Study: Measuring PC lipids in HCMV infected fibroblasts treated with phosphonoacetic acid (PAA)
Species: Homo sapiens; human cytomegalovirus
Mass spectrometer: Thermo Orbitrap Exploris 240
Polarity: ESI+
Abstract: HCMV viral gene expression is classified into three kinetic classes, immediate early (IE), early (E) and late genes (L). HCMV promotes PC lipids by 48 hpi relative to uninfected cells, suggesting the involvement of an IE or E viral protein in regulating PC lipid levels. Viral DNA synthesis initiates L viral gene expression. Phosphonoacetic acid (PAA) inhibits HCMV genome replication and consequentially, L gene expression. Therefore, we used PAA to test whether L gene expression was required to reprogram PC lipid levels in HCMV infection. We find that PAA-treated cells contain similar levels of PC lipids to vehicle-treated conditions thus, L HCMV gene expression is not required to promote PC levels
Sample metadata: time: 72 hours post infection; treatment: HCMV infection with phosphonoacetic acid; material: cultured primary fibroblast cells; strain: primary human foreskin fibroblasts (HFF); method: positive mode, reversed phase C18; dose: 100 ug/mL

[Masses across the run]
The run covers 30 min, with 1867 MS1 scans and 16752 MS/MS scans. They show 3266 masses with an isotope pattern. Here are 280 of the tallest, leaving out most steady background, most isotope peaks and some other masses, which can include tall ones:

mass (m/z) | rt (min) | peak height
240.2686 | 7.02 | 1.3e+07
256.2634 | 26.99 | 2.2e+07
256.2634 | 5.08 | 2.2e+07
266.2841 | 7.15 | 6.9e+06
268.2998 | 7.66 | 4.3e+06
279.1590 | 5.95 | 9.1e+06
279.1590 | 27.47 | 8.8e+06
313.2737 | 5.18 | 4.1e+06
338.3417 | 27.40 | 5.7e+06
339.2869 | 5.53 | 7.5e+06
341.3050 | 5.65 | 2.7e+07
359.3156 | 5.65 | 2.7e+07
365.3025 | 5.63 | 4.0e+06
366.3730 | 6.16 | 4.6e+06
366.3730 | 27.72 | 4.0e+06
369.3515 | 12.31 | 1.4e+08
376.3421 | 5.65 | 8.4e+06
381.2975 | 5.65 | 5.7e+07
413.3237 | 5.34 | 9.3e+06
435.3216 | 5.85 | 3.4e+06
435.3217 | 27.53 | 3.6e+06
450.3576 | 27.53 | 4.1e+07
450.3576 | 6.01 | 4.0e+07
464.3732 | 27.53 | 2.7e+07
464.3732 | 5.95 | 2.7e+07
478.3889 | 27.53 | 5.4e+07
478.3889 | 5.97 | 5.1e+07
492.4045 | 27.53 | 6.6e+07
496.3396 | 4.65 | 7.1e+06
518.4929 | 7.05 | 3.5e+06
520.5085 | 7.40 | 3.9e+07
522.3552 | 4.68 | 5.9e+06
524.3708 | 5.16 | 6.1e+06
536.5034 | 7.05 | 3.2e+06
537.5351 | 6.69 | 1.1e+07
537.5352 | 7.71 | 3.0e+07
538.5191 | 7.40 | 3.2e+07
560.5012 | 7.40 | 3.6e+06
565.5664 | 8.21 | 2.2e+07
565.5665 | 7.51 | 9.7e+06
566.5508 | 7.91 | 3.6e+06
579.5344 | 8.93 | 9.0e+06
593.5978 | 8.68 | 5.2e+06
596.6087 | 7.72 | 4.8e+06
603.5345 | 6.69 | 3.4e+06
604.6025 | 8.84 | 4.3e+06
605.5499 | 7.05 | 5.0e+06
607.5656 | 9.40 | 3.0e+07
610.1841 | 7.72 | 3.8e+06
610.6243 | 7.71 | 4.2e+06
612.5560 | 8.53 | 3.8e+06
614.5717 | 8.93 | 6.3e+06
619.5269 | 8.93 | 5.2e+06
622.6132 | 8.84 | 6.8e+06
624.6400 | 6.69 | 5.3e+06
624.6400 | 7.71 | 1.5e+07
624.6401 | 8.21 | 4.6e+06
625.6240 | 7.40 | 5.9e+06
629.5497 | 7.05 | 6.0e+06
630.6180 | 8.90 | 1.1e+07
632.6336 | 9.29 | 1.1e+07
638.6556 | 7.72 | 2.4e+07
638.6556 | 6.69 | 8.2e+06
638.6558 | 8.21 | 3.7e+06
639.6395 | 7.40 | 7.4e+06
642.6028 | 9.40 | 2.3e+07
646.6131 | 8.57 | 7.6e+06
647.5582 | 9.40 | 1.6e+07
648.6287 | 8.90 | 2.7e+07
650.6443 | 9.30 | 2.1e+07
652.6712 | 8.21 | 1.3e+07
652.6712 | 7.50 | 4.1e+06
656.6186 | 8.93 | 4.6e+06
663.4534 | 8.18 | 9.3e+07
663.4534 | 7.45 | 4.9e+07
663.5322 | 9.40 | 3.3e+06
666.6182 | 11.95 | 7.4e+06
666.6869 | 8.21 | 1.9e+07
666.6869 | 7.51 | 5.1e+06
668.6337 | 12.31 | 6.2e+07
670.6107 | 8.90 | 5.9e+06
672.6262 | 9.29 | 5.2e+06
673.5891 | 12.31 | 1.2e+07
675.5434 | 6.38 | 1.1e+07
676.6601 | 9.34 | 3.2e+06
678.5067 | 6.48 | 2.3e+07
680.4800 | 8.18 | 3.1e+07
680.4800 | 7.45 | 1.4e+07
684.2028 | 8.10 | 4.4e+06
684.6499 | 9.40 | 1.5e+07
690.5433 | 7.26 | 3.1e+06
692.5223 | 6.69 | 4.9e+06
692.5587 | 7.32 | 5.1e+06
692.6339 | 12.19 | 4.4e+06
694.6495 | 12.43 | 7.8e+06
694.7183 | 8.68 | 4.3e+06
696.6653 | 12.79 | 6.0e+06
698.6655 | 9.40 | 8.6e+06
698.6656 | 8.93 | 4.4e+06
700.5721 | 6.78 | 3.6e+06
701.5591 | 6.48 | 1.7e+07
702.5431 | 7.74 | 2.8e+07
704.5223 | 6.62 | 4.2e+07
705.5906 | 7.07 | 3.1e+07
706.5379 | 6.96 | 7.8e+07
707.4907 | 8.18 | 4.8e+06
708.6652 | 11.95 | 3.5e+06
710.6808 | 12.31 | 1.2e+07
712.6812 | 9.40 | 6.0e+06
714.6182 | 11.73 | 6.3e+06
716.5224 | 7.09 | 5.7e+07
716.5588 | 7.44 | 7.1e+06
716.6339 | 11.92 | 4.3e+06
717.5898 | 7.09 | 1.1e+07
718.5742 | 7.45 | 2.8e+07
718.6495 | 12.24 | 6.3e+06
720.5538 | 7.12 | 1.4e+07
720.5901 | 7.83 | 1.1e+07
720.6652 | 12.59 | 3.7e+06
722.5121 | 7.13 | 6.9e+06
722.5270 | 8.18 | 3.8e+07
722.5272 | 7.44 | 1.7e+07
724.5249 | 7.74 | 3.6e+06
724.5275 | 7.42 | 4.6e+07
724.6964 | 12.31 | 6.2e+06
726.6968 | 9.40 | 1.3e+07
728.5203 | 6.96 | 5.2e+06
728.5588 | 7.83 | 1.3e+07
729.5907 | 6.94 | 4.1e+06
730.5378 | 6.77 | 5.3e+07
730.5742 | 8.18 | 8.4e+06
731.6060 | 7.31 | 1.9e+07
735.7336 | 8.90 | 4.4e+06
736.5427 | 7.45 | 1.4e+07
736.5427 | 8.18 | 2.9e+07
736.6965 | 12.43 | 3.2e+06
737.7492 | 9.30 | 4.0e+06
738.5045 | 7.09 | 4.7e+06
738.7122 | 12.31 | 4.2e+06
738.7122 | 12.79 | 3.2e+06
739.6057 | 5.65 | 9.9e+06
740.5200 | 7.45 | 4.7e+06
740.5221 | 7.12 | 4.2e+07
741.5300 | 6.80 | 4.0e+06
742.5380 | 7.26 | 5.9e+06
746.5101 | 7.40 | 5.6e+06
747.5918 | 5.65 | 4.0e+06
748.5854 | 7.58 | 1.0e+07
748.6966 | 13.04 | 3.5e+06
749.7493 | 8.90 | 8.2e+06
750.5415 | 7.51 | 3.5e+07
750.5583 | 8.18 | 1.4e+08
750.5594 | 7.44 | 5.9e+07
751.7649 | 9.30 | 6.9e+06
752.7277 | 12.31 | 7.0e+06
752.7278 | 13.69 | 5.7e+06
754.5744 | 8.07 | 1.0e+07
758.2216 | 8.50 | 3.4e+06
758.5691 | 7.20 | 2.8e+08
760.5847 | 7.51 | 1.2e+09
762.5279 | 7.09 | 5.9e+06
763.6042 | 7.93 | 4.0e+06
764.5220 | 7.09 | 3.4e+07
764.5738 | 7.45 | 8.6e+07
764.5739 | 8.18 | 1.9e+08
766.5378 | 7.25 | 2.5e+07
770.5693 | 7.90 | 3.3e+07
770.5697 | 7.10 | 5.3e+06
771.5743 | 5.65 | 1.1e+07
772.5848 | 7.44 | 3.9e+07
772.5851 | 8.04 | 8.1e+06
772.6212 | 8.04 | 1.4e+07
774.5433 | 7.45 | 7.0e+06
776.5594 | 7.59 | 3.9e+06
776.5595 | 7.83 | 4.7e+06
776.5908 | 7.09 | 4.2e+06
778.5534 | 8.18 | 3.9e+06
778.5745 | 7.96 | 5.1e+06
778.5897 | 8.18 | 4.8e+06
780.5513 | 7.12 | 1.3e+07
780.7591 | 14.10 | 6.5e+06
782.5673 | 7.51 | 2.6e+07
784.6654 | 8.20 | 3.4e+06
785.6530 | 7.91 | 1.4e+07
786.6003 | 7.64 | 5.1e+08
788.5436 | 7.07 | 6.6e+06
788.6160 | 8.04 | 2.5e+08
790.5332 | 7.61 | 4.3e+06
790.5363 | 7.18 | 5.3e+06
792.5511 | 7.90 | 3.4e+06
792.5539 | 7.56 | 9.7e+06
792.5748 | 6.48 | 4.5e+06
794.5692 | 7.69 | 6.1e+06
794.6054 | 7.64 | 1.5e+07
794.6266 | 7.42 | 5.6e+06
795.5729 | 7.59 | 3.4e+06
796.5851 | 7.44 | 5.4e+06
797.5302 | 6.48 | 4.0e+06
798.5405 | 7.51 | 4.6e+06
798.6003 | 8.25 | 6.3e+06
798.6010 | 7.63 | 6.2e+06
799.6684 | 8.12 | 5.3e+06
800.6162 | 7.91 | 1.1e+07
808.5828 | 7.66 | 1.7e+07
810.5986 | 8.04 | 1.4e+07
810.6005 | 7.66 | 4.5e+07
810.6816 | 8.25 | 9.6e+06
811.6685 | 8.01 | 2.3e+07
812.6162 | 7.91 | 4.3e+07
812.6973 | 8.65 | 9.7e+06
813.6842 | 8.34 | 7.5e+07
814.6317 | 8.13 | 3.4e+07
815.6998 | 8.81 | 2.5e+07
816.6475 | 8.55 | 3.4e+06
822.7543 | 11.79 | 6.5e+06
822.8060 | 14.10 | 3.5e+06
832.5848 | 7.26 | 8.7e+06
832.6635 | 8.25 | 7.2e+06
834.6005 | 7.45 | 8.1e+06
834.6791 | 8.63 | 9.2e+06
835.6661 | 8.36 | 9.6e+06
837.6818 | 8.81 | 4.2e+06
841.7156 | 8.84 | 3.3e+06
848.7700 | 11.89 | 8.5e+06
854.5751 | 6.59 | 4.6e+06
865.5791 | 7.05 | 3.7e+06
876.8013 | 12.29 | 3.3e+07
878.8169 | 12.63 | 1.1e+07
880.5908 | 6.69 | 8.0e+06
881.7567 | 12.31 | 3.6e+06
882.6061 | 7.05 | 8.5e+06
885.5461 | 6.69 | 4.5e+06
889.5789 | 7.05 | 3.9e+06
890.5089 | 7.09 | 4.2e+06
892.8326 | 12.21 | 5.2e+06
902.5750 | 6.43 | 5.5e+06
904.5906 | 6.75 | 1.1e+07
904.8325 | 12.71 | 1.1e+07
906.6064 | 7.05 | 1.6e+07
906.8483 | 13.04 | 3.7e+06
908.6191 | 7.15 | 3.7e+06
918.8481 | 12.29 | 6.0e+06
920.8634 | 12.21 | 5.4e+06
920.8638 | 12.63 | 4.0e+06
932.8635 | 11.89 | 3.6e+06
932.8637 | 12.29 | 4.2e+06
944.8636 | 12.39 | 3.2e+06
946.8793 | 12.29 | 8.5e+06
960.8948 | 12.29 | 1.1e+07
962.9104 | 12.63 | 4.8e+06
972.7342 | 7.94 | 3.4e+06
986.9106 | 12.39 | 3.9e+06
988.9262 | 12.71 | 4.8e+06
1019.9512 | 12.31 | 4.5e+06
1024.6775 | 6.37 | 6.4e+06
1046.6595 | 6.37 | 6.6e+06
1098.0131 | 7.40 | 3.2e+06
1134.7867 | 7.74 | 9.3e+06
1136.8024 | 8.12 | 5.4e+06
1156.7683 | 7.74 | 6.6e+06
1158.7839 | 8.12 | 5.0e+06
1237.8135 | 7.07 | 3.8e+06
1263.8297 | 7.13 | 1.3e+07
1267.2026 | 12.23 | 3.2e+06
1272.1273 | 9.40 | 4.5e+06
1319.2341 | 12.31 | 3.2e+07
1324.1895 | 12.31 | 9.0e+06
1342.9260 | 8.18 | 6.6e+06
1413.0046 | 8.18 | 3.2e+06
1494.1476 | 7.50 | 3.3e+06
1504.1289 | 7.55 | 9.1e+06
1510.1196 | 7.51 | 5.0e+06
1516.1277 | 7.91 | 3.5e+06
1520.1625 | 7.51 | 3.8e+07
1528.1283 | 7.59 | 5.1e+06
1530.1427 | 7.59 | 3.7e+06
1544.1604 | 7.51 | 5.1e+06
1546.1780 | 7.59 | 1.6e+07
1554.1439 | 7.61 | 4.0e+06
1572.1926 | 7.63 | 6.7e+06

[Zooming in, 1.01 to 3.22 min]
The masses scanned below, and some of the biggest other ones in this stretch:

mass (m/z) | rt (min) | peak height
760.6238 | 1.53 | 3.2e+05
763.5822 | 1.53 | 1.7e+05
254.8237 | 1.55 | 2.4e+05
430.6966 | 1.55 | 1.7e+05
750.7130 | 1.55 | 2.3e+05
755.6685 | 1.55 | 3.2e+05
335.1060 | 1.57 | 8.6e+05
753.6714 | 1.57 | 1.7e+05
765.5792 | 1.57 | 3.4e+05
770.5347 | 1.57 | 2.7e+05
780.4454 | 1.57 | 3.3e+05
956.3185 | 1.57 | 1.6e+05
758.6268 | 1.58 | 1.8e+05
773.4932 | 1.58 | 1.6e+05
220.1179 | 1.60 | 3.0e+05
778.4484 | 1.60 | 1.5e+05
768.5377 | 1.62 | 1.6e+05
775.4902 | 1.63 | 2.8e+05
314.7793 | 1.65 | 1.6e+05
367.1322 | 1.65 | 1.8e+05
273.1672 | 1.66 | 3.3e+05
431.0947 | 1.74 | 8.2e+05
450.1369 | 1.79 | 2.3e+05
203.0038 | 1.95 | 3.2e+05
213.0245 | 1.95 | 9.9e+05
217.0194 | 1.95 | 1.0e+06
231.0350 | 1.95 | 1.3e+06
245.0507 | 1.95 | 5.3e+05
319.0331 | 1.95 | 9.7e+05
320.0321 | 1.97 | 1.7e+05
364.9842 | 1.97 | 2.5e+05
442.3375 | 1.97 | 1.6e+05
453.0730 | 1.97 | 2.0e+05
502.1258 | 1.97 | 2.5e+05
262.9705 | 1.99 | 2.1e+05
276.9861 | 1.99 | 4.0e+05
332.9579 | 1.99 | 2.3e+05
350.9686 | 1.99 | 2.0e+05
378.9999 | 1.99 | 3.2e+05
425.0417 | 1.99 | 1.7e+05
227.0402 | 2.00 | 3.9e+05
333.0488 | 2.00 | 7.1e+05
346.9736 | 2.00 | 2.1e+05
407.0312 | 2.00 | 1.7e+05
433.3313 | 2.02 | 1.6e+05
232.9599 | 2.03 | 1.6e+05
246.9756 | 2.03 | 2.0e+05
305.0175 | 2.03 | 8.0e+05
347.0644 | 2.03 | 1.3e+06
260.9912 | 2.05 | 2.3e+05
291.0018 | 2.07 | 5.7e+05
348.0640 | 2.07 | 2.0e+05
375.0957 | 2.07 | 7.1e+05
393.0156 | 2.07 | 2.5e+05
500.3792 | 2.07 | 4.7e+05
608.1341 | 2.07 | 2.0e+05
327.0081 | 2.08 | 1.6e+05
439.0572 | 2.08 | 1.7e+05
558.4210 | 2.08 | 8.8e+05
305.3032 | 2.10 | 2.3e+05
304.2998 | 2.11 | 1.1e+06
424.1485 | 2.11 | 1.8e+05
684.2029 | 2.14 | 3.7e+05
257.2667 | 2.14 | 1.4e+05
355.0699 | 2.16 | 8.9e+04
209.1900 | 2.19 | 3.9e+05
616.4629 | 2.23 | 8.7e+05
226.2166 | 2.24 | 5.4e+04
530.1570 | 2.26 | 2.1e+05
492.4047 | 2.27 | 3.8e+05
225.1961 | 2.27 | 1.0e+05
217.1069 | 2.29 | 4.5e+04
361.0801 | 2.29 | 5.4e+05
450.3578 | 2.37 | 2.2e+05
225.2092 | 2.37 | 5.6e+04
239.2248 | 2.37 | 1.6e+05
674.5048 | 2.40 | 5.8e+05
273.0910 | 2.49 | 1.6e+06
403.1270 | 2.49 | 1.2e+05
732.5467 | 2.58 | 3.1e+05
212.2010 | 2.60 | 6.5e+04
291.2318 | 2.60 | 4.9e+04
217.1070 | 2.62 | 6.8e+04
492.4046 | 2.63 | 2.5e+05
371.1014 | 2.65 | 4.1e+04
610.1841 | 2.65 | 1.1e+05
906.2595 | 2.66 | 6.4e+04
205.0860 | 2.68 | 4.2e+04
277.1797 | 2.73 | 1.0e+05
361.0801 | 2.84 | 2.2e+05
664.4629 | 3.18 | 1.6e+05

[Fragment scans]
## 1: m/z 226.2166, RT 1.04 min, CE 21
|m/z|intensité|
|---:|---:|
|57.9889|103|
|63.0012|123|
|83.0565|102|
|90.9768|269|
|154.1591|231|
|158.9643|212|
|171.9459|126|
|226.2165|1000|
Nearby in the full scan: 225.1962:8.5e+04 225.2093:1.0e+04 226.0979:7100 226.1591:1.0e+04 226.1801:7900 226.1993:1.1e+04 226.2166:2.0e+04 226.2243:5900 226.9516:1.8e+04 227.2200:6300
Best ion formula, uncertain: C14H28NO+. A better scan would help confirm this. The spectrum may be mixed.

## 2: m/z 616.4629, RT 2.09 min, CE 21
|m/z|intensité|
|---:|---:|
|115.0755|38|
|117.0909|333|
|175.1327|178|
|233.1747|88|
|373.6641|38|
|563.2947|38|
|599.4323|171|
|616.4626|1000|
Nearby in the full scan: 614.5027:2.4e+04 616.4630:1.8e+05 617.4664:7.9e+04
PPG (10), CC(O)COC(C)COC(C)COC(C)COC(C)COC(C)COC(C)COC(C)COC(C)COC(C)CO or a close isomer (C30H62O11, [M+NH4]+). Likely class: Organooxygen compounds.
Candidates for C30H62O11 [M+NH4]+, with the chance of each: PPG (10), CC(O)COC(C)COC(C)COC(C)COC(C)COC(C)COC(C)COC(C)COC(C)COC(C)CO (0.46) | CC(O)COC(C)COC(C)COC(C)COC(C)COCC(C)OCC(C)OCC(C)OCC(C)OCC(C)O (0.10) | not listed (0.44)
Peaks: 115.0755 = C6H11O2+ | 117.0909 = C6H13O2+ | 175.1327 = C9H19O3+ | 233.1747 = C12H25O4+ | 616.4626 = C30H66NO11+ (precursor)

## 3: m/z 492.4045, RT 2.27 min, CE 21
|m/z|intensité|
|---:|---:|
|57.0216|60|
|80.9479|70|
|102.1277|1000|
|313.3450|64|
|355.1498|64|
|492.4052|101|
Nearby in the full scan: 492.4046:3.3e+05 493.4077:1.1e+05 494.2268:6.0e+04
Best ion formula, uncertain: C30H54NO4+. A better scan would help confirm this.
Peaks: 102.1277 = C6H16N+ | 492.4052 = C30H54NO4+ (precursor)

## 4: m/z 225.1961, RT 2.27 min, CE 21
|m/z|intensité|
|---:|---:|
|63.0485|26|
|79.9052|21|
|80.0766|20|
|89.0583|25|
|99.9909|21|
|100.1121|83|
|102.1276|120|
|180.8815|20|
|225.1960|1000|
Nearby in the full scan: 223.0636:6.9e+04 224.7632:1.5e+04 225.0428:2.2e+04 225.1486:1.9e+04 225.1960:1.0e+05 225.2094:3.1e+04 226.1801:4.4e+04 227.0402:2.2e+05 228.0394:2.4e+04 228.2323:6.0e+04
Tentatively Dicyclohexylurea, O=C(NC1CCCCC1)NC1CCCCC1 (C13H24N2O, [M+H]+).
Candidates for C13H24N2O [M+H]+, with the chance of each: Dicyclohexylurea, O=C(NC1CCCCC1)NC1CCCCC1 (0.53) | not listed (0.47)
Peaks: 100.1121 = C6H14N+ | 102.1276 = C6H16N+ | 225.1960 = C13H25N2O+ (precursor)

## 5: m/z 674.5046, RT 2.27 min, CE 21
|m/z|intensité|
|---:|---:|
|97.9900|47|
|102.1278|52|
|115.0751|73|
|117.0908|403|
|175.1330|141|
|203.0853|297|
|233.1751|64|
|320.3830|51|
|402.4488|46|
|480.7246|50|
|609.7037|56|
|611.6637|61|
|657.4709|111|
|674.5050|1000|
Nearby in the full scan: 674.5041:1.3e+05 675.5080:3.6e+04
[M+NH4]+ of C33H68O12; a weak lead is PPG (11), CC(O)COC(C)COC(C)COC(C)COC(C)COC(C)COC(C)COC(C)COC(C)COC(C)COC(C)CO or something close to it. Likely class: Organooxygen compounds.
Candidates for C33H68O12 [M+NH4]+, with the chance of each: PPG (11), CC(O)COC(C)COC(C)COC(C)COC(C)COC(C)COC(C)COC(C)COC(C)COC(C)COC(C)CO (0.46) | not listed (0.54)
Peaks: 115.0751 = C6H11O2+ | 117.0908 = C6H13O2+ | 175.1330 = C9H19O3+ | 203.0853 = C16H11+ | 233.1751 = C12H25O4+ | 674.5050 = C33H72NO12+ (precursor)

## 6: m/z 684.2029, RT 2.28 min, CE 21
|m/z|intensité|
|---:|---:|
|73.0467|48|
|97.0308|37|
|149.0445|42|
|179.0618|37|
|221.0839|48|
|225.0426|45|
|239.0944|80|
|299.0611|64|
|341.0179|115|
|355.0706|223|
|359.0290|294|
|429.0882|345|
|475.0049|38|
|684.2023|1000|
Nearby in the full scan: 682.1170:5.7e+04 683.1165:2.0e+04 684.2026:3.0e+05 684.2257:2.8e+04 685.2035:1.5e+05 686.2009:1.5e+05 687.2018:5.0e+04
Likely siloxane background ion.

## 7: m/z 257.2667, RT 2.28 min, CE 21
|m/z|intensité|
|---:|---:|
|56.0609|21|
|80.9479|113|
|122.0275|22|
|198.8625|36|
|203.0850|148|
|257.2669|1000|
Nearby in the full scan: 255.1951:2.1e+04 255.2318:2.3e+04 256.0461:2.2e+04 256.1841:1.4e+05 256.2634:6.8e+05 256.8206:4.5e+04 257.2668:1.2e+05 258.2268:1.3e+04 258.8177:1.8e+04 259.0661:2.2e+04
Likely inorganic or metal-containing ion. A better scan would help confirm this.

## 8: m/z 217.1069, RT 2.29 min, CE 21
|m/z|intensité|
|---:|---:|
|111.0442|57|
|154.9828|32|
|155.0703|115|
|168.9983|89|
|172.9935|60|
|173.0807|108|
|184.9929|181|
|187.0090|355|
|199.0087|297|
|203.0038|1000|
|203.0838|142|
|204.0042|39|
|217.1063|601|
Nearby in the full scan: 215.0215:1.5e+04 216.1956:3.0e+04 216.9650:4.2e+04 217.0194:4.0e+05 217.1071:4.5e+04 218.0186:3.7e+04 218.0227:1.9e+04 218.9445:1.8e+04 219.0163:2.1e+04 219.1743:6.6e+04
Best ion formula, uncertain: C10H17O5+. The call may need more than this one scan. The spectrum may be mixed.

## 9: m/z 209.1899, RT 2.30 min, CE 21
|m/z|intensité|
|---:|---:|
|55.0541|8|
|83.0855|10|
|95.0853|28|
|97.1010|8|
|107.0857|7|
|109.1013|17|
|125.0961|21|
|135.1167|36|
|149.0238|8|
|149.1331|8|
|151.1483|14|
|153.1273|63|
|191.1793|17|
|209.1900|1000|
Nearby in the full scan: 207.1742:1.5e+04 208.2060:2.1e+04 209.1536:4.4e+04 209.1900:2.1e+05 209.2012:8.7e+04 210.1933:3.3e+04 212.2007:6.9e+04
Ion formula C14H25O+; adduct and structure open.
Peaks: 55.0541 = C4H7+ | 83.0855 = C6H11+ | 95.0853 = C7H11+ | 97.1010 = C7H13+ | 107.0857 = C8H11+ | 109.1013 = C8H13+ | 125.0961 = C8H13O+ loss of C6H12 | 135.1167 = C10H15+ loss of C4H10O | 149.1331 = C11H17+ loss of C3H8O | 151.1483 = C11H19+ loss of C3H6O | 153.1273 = C10H17O+ loss of C4H8 | 191.1793 = C14H23+ loss of H2O | 209.1900 = C14H25O+ (precursor)

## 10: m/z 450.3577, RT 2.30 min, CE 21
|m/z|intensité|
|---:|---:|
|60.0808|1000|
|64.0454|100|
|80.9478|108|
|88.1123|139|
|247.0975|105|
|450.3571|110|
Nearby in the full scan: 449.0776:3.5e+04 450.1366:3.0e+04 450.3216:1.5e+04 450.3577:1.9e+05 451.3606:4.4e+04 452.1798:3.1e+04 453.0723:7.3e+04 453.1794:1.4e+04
Best ion formula, uncertain: C27H48NO4+.
Peaks: 60.0808 = C3H10N+ | 88.1123 = C5H14N+ | 450.3571 = C27H48NO4+ (precursor)

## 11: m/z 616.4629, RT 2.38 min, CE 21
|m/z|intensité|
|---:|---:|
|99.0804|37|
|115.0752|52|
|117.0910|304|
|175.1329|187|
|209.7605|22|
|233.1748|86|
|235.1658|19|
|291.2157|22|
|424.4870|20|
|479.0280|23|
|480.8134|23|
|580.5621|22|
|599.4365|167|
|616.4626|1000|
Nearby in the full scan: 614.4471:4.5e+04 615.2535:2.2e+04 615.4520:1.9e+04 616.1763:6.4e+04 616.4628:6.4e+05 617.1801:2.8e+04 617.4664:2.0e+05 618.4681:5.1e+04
PPG (10), CC(O)COC(C)COC(C)COC(C)COC(C)COC(C)COC(C)COC(C)COC(C)COC(C)CO or a close isomer (C30H62O11, [M+NH4]+). Likely class: Organooxygen compounds.
Candidates for C30H62O11 [M+NH4]+, with the chance of each: PPG (10), CC(O)COC(C)COC(C)COC(C)COC(C)COC(C)COC(C)COC(C)COC(C)COC(C)CO (0.46) | CC(O)COC(C)COC(C)COC(C)COC(C)COCC(C)OCC(C)OCC(C)OCC(C)OCC(C)O (0.10) | not listed (0.44)
Peaks: 99.0804 = C6H11O+ | 115.0752 = C6H11O2+ | 117.0910 = C6H13O2+ | 175.1329 = C9H19O3+ | 233.1748 = C12H25O4+ | 291.2157 = C15H31O5+ | 599.4365 = C30H63O11+ loss of NH3 | 616.4626 = C30H66NO11+ (precursor)

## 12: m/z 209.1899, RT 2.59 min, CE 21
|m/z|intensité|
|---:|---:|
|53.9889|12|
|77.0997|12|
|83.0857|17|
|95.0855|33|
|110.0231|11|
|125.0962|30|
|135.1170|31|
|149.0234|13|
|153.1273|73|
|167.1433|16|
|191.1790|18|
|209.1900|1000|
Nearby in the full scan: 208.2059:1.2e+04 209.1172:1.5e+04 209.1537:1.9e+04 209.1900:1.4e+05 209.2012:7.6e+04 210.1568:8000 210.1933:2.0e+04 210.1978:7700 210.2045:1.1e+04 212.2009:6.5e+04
Ion formula C14H25O+; adduct and structure open.
Peaks: 83.0857 = C6H11+ | 95.0855 = C7H11+ | 125.0962 = C8H13O+ loss of C6H12 | 135.1170 = C10H15+ loss of C4H10O | 153.1273 = C10H17O+ loss of C4H8 | 167.1433 = C11H19O+ loss of C3H6 | 191.1790 = C14H23+ loss of H2O | 209.1900 = C14H25O+ (precursor)

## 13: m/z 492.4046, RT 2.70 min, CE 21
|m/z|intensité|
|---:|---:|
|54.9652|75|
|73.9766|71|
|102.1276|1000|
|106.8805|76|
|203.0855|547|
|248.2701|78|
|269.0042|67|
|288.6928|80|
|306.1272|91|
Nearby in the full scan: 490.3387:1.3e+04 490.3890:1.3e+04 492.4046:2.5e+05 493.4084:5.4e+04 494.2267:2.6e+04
Best ion formula, uncertain: C30H54NO4+. A better scan would help confirm this.
Peaks: 102.1276 = C6H16N+

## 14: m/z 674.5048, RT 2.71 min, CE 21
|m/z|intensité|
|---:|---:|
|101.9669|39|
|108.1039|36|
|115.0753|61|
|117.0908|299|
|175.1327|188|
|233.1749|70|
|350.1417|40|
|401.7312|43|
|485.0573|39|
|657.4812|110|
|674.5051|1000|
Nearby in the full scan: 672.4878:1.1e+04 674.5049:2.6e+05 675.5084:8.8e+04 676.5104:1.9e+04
Tentatively PPG (11), CC(O)COC(C)COC(C)COC(C)COC(C)COC(C)COC(C)COC(C)COC(C)COC(C)COC(C)CO (C33H68O12, [M+NH4]+). Likely class: Organooxygen compounds.
Candidates for C33H68O12 [M+NH4]+, with the chance of each: PPG (11), CC(O)COC(C)COC(C)COC(C)COC(C)COC(C)COC(C)COC(C)COC(C)COC(C)COC(C)CO (0.67) | not listed (0.33)
Peaks: 115.0753 = C6H11O2+ | 117.0908 = C6H13O2+ | 175.1327 = C9H19O3+ | 233.1749 = C12H25O4+ | 674.5051 = C33H72NO12+ (precursor)

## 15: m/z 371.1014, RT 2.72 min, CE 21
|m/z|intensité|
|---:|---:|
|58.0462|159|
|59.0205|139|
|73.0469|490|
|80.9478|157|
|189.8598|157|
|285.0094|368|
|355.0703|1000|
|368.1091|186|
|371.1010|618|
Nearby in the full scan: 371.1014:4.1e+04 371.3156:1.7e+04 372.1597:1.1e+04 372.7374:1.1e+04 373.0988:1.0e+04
Likely siloxane background ion.

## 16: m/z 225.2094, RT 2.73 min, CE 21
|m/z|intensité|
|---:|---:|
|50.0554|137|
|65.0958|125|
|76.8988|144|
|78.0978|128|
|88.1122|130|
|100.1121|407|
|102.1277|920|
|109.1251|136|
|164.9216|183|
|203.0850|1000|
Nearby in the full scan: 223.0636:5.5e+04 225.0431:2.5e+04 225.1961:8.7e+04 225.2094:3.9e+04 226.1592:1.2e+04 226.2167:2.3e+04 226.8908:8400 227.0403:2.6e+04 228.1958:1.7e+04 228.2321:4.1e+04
No confident match or formula. The spectrum may be mixed.

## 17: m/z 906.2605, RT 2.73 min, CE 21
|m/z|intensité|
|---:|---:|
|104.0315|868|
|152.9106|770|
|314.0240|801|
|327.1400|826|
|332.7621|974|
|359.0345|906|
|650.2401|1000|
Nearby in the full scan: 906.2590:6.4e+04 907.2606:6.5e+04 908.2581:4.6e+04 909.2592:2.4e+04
Likely siloxane background ion. A better scan would help confirm this.

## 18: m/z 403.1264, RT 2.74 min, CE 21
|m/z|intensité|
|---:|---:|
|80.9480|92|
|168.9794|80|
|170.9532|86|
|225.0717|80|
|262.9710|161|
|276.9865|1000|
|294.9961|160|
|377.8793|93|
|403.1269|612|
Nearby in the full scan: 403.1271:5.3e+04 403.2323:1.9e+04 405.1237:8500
Likely metal adduct ion.

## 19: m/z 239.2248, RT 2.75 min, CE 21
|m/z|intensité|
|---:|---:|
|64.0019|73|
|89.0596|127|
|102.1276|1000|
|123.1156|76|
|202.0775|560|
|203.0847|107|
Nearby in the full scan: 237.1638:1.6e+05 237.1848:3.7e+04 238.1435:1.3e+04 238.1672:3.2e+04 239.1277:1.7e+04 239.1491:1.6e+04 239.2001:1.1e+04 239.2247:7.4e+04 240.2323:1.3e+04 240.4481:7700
Unassigned.

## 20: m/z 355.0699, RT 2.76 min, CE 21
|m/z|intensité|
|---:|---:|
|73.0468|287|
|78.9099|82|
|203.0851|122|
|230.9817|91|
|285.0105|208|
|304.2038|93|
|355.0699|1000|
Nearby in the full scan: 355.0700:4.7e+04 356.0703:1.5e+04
Likely siloxane background ion.

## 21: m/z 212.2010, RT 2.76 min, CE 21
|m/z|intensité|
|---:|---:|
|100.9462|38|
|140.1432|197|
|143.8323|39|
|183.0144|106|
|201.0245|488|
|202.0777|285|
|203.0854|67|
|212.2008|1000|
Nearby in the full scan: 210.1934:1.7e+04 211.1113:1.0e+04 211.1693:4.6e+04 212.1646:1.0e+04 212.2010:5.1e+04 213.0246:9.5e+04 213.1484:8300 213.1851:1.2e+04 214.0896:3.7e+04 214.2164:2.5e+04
Ion formula C13H26NO+; adduct and structure open. A better scan would help confirm this.

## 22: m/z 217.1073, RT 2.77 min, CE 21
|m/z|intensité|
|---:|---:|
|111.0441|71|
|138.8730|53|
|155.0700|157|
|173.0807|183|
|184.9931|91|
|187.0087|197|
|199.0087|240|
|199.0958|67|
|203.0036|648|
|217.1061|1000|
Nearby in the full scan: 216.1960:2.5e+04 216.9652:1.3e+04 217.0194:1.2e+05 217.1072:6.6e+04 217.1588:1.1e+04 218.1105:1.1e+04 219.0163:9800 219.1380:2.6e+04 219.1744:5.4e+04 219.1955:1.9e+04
No annotation. The spectrum may be mixed.

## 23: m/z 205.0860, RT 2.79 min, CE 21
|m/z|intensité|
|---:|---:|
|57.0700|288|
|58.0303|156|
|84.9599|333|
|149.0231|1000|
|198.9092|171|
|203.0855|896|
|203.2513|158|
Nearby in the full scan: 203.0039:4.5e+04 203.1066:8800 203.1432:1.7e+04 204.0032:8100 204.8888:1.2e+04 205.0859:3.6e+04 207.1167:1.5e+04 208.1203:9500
Best ion formula, uncertain: C12H13O3+.

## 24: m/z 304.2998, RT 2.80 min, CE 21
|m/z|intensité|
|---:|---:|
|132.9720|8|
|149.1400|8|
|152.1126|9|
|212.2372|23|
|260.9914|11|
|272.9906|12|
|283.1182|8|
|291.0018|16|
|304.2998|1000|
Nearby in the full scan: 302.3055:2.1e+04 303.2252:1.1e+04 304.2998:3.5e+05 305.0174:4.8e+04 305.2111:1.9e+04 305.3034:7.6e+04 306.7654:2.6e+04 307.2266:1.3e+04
[M]+ of C21H38N; a weak lead is Benzododecinium, CCCCCCCCCCCC[N+](C)(C)Cc1ccccc1 or something close to it.

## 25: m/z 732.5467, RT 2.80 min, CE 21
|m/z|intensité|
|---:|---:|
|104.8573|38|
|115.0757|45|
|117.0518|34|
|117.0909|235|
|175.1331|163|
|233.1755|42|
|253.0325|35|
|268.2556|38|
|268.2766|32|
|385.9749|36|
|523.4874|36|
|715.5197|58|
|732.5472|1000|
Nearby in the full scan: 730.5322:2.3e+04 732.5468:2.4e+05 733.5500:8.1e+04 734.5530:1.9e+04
Tentatively PPG (12), CC(O)COC(C)COC(C)COC(C)COC(C)COC(C)COC(C)COC(C)COC(C)COC(C)COC(C)COC(C)CO (C36H74O13, [M+NH4]+).
Candidates for C36H74O13 [M+NH4]+, with the chance of each: PPG (12), CC(O)COC(C)COC(C)COC(C)COC(C)COC(C)COC(C)COC(C)COC(C)COC(C)COC(C)COC(C)CO (0.64) | not listed (0.36)
Peaks: 115.0757 = C6H11O2+ | 117.0909 = C6H13O2+ | 175.1331 = C9H19O3+ | 233.1755 = C12H25O4+ | 715.5197 = C36H75O13+ loss of NH3 | 732.5472 = C36H78NO13+ (precursor)

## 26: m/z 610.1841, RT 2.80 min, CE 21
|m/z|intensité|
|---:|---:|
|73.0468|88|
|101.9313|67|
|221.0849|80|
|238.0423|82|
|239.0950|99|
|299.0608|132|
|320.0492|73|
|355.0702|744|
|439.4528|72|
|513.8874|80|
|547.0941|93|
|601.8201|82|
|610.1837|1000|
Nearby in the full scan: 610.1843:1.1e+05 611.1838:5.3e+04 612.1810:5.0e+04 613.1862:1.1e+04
Likely siloxane background ion. A better scan would help confirm this.

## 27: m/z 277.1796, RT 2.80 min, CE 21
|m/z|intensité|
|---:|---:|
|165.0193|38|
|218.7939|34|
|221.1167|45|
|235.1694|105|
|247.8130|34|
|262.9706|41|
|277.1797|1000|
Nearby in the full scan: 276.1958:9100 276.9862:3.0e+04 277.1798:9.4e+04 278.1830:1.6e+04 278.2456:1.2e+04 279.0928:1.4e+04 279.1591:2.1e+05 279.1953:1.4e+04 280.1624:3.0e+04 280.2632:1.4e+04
Best ion formula, uncertain: C17H25O3+.
Peaks: 221.1167 = C13H17O3+ loss of C4H8 | 235.1694 = C15H23O2+ loss of C2H2O | 277.1797 = C17H25O3+ (precursor)

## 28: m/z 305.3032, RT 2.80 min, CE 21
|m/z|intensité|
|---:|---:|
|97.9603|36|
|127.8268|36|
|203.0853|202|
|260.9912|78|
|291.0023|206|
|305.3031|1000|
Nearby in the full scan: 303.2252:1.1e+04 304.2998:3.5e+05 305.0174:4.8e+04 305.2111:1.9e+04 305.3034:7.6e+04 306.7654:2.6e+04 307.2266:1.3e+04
Ion formula C21H38N+; adduct and structure open. What was isolated is the M+1 isotope of that ion.

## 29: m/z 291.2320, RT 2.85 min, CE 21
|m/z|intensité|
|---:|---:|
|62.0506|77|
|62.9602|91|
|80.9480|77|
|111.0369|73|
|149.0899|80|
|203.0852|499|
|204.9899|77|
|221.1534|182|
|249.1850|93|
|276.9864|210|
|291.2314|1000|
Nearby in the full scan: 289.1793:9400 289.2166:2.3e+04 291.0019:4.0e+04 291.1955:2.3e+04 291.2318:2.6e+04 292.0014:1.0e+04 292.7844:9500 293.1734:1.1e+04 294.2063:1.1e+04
Best ion formula, uncertain: C19H31O2+. A better scan would help confirm this. The spectrum may be mixed.

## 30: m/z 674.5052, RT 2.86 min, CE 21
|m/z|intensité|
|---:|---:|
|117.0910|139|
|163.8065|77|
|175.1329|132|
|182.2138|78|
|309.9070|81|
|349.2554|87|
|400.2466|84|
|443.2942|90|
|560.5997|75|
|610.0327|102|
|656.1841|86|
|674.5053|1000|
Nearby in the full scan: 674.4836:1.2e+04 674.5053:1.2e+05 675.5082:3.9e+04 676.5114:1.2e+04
Ion formula C33H72NO12+; adduct and structure open. A better scan would help confirm this.

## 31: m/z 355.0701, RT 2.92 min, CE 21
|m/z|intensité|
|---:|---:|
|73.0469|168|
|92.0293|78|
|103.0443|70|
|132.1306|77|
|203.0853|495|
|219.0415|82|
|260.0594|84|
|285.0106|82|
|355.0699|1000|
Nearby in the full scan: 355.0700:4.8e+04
Likely siloxane background ion.

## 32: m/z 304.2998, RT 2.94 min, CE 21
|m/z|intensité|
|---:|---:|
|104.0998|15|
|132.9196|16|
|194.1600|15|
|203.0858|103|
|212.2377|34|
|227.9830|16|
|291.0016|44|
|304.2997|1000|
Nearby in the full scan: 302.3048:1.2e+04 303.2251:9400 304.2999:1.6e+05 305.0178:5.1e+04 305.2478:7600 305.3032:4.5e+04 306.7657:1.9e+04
Best ion formula, uncertain: C21H38N+.

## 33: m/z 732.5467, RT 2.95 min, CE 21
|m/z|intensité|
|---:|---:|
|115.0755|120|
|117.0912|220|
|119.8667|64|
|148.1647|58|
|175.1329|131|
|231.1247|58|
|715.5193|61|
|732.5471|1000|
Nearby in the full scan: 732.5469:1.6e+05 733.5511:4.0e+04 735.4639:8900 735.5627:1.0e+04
Best ion formula, uncertain: C36H78NO13+. Likely class: Organooxygen compounds.
Peaks: 115.0755 = C6H11O2+ | 117.0912 = C6H13O2+ | 175.1329 = C9H19O3+ | 231.1247 = C14H17NO2+• | 715.5193 = C36H75O13+ loss of NH3 | 732.5471 = C36H78NO13+ (precursor)

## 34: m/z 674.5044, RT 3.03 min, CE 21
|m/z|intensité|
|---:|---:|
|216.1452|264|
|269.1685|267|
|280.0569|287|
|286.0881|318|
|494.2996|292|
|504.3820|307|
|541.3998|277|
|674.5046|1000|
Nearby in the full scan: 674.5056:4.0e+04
Ion formula C33H72NO12+; adduct and structure open. A better scan would help confirm this.

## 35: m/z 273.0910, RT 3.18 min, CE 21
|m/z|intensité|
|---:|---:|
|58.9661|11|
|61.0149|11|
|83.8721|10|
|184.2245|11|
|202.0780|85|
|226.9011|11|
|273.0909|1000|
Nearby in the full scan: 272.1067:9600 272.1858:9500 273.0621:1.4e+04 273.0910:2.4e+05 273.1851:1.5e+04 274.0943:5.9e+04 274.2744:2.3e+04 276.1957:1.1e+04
Best ion formula, uncertain: C19H13O2+.
Peaks: 202.0780 = C16H10+• | 273.0909 = C19H13O2+ (precursor)

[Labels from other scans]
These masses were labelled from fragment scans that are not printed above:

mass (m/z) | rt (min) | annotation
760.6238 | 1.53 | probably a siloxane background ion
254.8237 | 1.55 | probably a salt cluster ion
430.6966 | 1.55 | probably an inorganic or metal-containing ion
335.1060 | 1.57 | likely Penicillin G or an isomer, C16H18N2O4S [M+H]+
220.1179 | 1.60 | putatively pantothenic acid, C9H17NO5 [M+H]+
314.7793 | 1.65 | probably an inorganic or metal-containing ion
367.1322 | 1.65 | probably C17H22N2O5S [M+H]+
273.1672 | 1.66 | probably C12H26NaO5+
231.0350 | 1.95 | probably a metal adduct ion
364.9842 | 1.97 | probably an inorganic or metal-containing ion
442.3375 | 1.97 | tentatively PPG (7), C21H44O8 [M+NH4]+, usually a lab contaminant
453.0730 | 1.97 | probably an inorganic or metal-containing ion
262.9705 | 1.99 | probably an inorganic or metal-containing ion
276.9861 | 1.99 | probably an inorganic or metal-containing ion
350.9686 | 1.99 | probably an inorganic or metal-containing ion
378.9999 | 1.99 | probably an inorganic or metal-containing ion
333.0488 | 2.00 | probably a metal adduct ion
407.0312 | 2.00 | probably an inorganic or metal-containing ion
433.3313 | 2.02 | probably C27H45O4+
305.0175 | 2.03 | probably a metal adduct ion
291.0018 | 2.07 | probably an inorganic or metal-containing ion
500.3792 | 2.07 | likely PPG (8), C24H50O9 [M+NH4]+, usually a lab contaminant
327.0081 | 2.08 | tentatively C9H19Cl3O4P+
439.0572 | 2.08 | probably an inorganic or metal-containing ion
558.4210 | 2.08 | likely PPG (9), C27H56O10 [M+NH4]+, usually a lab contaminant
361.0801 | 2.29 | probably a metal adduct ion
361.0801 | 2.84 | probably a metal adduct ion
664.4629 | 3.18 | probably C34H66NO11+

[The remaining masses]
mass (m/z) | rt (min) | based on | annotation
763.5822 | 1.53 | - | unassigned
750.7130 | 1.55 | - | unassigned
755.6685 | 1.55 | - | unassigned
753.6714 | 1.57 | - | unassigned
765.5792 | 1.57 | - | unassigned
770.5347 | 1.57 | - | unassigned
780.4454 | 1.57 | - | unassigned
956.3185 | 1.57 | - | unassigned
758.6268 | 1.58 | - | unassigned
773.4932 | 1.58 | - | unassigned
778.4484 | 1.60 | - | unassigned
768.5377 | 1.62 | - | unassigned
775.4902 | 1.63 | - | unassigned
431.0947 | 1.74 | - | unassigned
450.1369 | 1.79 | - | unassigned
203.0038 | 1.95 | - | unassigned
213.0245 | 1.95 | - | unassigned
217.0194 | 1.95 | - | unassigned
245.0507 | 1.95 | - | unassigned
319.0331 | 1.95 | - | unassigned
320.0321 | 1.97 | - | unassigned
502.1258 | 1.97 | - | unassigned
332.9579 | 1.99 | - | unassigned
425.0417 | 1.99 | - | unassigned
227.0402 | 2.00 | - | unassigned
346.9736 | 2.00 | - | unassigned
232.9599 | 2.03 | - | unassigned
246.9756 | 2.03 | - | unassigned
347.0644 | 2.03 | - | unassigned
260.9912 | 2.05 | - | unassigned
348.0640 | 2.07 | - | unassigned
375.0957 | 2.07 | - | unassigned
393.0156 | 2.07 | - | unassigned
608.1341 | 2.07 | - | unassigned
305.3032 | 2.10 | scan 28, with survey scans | probably an isotope peak of 304.2998
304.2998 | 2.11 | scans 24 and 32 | tentatively Benzododecinium or an isomer, C21H38N [M]+, usually a lab contaminant
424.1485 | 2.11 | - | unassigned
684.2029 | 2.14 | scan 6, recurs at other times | probably a siloxane background ion (perhaps background, or a peak's tail)
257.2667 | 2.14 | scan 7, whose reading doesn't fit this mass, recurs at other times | unassigned (perhaps background, or a peak's tail)
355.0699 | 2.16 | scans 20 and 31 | probably a siloxane background ion
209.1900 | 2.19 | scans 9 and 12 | C14H25O+
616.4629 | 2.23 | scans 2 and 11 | PPG (10) or an isomer, C30H62O11 [M+NH4]+, usually a lab contaminant
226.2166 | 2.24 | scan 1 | tentatively C14H28NO+ (the spectrum may be mixed)
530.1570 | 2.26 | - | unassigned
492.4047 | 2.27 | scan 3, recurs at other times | tentatively C30H54NO4+ (perhaps background, or a peak's tail)
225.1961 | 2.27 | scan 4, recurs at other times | tentatively Dicyclohexylurea, C13H24N2O [M+H]+, usually a lab contaminant (perhaps background, or a peak's tail)
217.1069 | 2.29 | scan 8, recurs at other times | tentatively C10H17O5+ (the spectrum may be mixed) (perhaps background, or a peak's tail)
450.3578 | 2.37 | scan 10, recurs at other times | tentatively C27H48NO4+ (perhaps background, or a peak's tail)
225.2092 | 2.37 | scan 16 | unassigned
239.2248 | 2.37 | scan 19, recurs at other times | unassigned (perhaps background, or a peak's tail)
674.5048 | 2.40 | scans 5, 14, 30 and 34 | tentatively PPG (11) or an isomer, C33H68O12 [M+NH4]+, usually a lab contaminant
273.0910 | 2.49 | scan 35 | tentatively C19H13O2+
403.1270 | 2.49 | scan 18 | probably a metal adduct ion
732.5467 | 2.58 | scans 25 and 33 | tentatively PPG (12), C36H74O13 [M+NH4]+, usually a lab contaminant
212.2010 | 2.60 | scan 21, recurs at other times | probably C13H26NO+ (perhaps background, or a peak's tail)
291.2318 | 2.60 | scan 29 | tentatively C19H31O2+ (the spectrum may be mixed)
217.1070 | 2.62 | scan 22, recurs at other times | unassigned (perhaps background, or a peak's tail)
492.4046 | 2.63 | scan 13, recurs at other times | tentatively C30H54NO4+ (perhaps background, or a peak's tail)
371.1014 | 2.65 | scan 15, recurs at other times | probably a siloxane background ion (perhaps background, or a peak's tail)
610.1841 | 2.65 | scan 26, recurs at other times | probably a siloxane background ion (perhaps background, or a peak's tail)
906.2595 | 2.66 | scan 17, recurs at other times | probably a siloxane background ion (perhaps background, or a peak's tail)
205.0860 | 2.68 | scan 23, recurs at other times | tentatively C12H13O3+ (perhaps background, or a peak's tail)
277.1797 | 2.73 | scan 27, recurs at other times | tentatively C17H25O3+ (perhaps background, or a peak's tail)